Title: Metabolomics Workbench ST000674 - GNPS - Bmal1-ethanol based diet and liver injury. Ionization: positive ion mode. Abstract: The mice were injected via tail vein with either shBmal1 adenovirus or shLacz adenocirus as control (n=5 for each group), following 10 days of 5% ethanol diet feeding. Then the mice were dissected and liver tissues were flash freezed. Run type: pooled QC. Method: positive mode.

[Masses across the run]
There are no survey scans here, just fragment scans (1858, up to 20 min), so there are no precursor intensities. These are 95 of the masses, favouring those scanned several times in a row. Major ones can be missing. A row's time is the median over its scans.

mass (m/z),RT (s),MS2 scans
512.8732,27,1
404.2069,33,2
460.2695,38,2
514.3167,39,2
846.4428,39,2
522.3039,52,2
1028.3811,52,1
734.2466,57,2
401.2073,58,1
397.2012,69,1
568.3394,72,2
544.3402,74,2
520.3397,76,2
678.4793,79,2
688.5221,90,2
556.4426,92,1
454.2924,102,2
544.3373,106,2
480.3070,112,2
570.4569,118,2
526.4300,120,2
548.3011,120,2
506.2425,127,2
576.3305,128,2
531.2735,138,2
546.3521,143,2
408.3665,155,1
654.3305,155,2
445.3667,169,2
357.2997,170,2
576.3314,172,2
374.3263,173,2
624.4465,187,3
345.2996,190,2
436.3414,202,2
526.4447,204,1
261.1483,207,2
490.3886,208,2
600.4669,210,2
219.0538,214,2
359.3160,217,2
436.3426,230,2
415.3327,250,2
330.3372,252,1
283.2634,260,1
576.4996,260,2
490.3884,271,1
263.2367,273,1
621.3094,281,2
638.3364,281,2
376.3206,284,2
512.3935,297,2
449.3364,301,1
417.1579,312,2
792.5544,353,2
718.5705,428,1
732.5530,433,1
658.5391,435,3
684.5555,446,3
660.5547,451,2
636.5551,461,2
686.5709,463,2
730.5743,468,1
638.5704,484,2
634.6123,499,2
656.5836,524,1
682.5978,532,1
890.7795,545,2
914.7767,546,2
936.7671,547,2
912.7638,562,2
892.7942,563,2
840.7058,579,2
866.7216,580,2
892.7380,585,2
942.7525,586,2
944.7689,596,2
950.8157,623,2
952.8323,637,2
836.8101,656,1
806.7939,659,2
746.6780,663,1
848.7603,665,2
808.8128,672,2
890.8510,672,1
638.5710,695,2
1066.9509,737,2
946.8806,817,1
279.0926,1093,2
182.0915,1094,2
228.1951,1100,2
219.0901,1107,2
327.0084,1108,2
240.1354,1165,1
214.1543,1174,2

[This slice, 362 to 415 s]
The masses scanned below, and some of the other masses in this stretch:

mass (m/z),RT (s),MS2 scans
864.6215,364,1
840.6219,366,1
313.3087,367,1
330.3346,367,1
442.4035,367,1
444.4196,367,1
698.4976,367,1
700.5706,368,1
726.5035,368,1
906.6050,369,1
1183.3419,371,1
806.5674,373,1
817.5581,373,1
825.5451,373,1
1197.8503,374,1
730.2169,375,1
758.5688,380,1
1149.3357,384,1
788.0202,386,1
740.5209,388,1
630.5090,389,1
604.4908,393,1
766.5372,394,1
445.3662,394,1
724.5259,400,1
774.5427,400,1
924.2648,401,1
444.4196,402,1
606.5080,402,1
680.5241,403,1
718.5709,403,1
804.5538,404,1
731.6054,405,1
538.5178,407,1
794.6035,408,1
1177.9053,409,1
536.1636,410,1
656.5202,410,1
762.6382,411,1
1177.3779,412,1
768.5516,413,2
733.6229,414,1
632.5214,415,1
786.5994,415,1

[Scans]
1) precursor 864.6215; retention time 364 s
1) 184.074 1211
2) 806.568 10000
Ion formula probably C46H88NO13+. What was isolated is the M+2 isotope of that ion.

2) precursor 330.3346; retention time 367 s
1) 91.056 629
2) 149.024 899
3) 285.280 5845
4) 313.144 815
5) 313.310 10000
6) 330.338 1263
A weak lead: FA 18:0 ethyl ester, C20H40O2, [M+NH4]+. (p = 0.64).
Peak formulas, by exact mass: 285.280 = C18H37O2+; 313.310 = C20H41O2+; 330.338 = C20H44NO2+ (precursor)

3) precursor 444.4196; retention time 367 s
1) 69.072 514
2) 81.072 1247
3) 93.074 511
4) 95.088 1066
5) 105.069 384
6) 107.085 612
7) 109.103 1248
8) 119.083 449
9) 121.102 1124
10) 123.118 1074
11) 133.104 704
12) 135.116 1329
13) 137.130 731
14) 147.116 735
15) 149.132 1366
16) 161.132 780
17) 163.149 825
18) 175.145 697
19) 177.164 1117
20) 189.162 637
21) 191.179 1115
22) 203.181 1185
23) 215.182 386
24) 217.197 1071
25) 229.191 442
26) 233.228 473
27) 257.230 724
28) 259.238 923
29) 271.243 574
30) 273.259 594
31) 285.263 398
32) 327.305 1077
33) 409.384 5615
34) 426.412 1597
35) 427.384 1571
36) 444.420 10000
Ion formula C30H54NO+; adduct and structure open. (p = 0.98).
Peak formulas, by exact mass: 107.085 = C8H11+; 121.102 = C9H13+; 123.118 = C9H15+; 135.116 = C10H15+; 149.132 = C11H17+; 161.132 = C12H17+; 163.149 = C12H19+; 177.164 = C13H21+; 191.179 = C14H23+; 203.181 = C15H23+; 233.228 = C17H29+; 271.243 = C20H31+; 273.259 = C20H33+; 327.305 = C24H39+; 409.384 = C30H49+; 426.412 = C30H52N+; 444.420 = C30H54NO+ (precursor)
Possible structures for C30H53NO [M+H]+ (probability): CC(CCCC(C)(C)N)C1CCC2(C)C3=C(CCC12C)C1(C)CCC(O)C(C)(C)C1CC3, p=0.16; CC(C)=CCCC(C)(O)C1CCC2(C)C1CCC1C3(C)CCC(N)C(C)(C)C3CCC12C, p=0.07; CC(C)C(N)CCC(C)C1CCC2(C)C3=C(CCC12C)C1(C)CCC(O)C(C)(C)C1CC3, p=0.05; CC(CCCC(C)(C)O)C1CCC2(C)C3=C(CCC12C)C1(C)CCC(N)C(C)(C)C1CC3, p=0.04; other, p=0.68

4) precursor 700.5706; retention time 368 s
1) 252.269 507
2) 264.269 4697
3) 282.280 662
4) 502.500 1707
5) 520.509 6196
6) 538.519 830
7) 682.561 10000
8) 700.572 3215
Fragments are those of a hexosylceramide. Mass fits HexCer 18:1;O2/16:0, C40H77NO8, as [M+H]+.
Peak formulas, by exact mass: 252.269 = C17H34N+; 264.269 = C18H34N+; 282.280 = C18H36NO+; 502.500 = C34H64NO+; 520.509 = C34H66NO2+; 538.519 = C34H68NO3+; 682.561 = C40H76NO7+; 700.572 = C40H78NO8+ (precursor)

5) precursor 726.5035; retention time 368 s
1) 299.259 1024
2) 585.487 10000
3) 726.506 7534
phosphatidylethanolamine; PE 35:4; C40H72NO8P; [M+H]+. Only the total of carbons and double bonds is known.
Peak formulas, by exact mass: 299.259 = C18H35O3+; 585.487 = C38H65O4+; 726.506 = C40H73NO8P+ (precursor)

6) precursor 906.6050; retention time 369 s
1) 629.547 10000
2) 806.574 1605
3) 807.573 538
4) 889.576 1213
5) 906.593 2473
[M+NH4]+ of PI 38:3, C47H85O13P (rule-based lipid annotation).
Peak formulas, by exact mass: 807.573 = C43H84O11P+

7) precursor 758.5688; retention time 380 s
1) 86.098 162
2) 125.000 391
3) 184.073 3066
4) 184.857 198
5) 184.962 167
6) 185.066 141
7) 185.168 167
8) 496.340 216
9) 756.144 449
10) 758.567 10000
phosphatidylcholine; PC 34:2; C42H80NO8P; [M+H]+.
Peak formulas, by exact mass: 125.000 = C2H6O4P+; 184.073 = C5H15NO4P+; 496.340 = C24H51NO7P+; 758.567 = C42H81NO8P+ (precursor)

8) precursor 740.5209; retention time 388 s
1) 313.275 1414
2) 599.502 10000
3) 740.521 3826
Ion formula C41H75NO8P+; adduct and structure open. (p = 1.00). Class: Glycerophospholipids.
Peak formulas, by exact mass: 313.275 = C19H37O3+; 599.502 = C39H67O4+; 740.521 = C41H75NO8P+ (precursor)

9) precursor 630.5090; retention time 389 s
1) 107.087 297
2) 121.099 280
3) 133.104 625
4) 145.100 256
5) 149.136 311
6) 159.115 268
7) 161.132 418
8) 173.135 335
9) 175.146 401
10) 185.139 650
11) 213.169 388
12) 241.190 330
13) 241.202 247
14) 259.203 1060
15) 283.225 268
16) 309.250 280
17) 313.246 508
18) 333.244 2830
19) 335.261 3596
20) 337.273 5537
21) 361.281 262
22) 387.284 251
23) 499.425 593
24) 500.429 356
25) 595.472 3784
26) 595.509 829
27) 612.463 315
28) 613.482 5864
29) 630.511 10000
The ion is best explained as C39H68NO5+.
Peak formulas, by exact mass: 107.087 = C8H11+; 333.244 = C21H33O3+; 335.261 = C24H33N+•; 595.472 = C39H63O4+; 613.482 = C39H65O5+; 630.511 = C39H68NO5+ (precursor)

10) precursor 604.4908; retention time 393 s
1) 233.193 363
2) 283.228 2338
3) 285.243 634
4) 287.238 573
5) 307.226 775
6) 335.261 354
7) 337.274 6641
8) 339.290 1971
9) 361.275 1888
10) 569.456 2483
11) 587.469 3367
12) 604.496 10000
[M+NH4]+ of DG 34:5, C37H62O5 (rule-based lipid annotation).
Peak formulas, by exact mass: 283.228 = C17H31O3+; 285.243 = C17H33O3+; 287.238 = C20H31O+; 307.226 = C19H31O3+; 337.274 = C21H37O3+; 339.290 = C21H39O3+; 361.275 = C23H37O3+; 569.456 = C37H61O4+; 587.469 = C37H63O5+; 604.496 = C37H66NO5+ (precursor)

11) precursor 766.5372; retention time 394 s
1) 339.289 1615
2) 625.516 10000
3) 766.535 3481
phosphatidylethanolamine; PE 38:5; C43H76NO8P; [M+H]+. Sum composition; the individual chains are not resolved.
Peak formulas, by exact mass: 339.289 = C21H39O3+; 766.535 = C43H77NO8P+ (precursor)

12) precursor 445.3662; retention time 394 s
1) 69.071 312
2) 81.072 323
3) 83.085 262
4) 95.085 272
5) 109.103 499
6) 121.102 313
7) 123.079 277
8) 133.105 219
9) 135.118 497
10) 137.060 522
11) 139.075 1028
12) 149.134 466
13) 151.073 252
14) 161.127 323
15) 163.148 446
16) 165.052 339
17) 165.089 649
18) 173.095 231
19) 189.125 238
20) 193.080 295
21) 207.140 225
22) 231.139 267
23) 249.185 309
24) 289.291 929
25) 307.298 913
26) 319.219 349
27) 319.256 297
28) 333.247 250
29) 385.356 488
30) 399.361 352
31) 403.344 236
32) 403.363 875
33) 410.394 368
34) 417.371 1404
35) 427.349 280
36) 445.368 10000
Ion formula C29H49O3+; adduct and structure open. This scan alone may not settle the call.

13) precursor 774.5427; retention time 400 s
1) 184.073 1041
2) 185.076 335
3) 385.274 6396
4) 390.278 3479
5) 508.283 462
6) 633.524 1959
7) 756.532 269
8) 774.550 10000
Level 4: C45H77NO7P+.
Peak formulas, by exact mass: 184.073 = C5H15NO4P+; 385.274 = C25H37O3+; 390.278 = C20H41NO4P+; 508.283 = C27H43NO6P+; 756.532 = C45H75NO6P+; 774.550 = C45H77NO7P+ (precursor)

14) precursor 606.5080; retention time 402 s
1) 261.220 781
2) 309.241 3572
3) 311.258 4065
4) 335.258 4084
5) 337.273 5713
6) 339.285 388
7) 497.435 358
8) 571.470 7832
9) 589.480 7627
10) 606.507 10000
[M+NH4]+ of DG 34:4, C37H64O5 (rule-based lipid annotation).
Peak formulas, by exact mass: 309.241 = C19H33O3+; 311.258 = C19H35O3+; 335.258 = C21H35O3+; 337.273 = C21H37O3+; 497.435 = C34H57O2+; 571.470 = C37H63O4+; 606.507 = C37H68NO5+ (precursor)

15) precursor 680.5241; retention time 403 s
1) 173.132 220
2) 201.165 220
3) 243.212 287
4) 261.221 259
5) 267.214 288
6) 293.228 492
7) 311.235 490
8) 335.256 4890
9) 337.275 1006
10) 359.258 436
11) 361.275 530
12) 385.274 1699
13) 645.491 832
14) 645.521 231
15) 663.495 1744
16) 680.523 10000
Ion formula C43H70NO5+; adduct and structure open.

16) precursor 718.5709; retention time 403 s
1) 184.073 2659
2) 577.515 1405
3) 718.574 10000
[M+H]+ of PC O-32:1, C40H80NO7P (rule-based lipid annotation). Only the total of carbons and double bonds is known.
Peak formulas, by exact mass: 184.073 = C5H15NO4P+; 718.574 = C40H81NO7P+ (precursor)

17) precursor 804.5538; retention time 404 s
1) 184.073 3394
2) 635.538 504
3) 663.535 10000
Ion formula probably C46H79NO8P+. (p = 0.85). Class: Glycerophospholipids.
Peak formulas, by exact mass: 663.535 = C44H71O4+

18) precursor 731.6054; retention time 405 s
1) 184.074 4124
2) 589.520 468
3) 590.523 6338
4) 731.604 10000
SM 36:1;O2, C41H83N2O6P, [M+H]+; sphingomyelin by its class-specific fragments.
Peak formulas, by exact mass: 184.074 = C5H15NO4P+; 731.604 = C41H84N2O6P+ (precursor)

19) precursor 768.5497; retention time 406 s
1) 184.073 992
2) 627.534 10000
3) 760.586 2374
Ion formula probably C43H79NO8P+. (p = 0.78).
Peak formulas, by exact mass: 184.073 = C5H15NO4P+; 627.534 = C41H71O4+

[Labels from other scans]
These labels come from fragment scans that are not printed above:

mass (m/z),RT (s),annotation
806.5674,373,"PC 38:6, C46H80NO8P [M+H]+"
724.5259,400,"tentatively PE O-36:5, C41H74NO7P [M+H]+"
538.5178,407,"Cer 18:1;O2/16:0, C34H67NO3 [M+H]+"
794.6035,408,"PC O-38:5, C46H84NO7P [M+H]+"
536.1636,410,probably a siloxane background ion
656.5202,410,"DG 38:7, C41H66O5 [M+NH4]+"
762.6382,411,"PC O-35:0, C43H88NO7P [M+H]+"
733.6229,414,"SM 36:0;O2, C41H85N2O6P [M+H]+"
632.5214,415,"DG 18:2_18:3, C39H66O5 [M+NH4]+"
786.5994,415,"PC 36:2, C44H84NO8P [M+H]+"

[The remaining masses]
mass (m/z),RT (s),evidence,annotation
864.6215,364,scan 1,perhaps an isotope peak of C46H88NO13+
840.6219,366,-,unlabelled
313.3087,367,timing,probably [M+H]+ of the molecule that gives 330.3346 (tentatively FA 18:0 ethyl ester)
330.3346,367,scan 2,"tentatively FA 18:0 ethyl ester, C20H40O2 [M+NH4]+"
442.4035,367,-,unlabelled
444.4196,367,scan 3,C30H54NO+
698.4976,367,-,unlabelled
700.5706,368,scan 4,"HexCer 18:1;O2/16:0, C40H77NO8 [M+H]+"
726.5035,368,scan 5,"PE 35:4, C40H72NO8P [M+H]+"
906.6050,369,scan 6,"PI 38:3, C47H85O13P [M+NH4]+"
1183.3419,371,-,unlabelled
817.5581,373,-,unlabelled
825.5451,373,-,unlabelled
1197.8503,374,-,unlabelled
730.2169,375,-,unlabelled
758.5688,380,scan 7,"PC 34:2, C42H80NO8P [M+H]+"
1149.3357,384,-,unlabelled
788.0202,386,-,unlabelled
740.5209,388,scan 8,C41H75NO8P+
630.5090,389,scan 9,C39H68NO5+
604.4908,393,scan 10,"DG 34:5, C37H62O5 [M+NH4]+"
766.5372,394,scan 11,"PE 38:5, C43H76NO8P [M+H]+"
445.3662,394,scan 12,probably C29H49O3+
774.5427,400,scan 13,C45H77NO7P+
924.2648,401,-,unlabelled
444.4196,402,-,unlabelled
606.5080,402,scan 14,"DG 34:4, C37H64O5 [M+NH4]+"
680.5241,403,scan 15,probably C43H70NO5+
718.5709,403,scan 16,"PC O-32:1, C40H80NO7P [M+H]+"
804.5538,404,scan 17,tentatively C46H79NO8P+
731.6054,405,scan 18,"SM 36:1;O2, C41H83N2O6P [M+H]+"
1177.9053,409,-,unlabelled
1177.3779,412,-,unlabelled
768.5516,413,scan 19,tentatively C43H79NO8P+

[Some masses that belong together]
- At 367 s, 2 masses probably come from one molecule, tentatively FA 18:0 ethyl ester (C20H40O2): 330.3346 [M+NH4]+ and 313.3087 [M+H]+.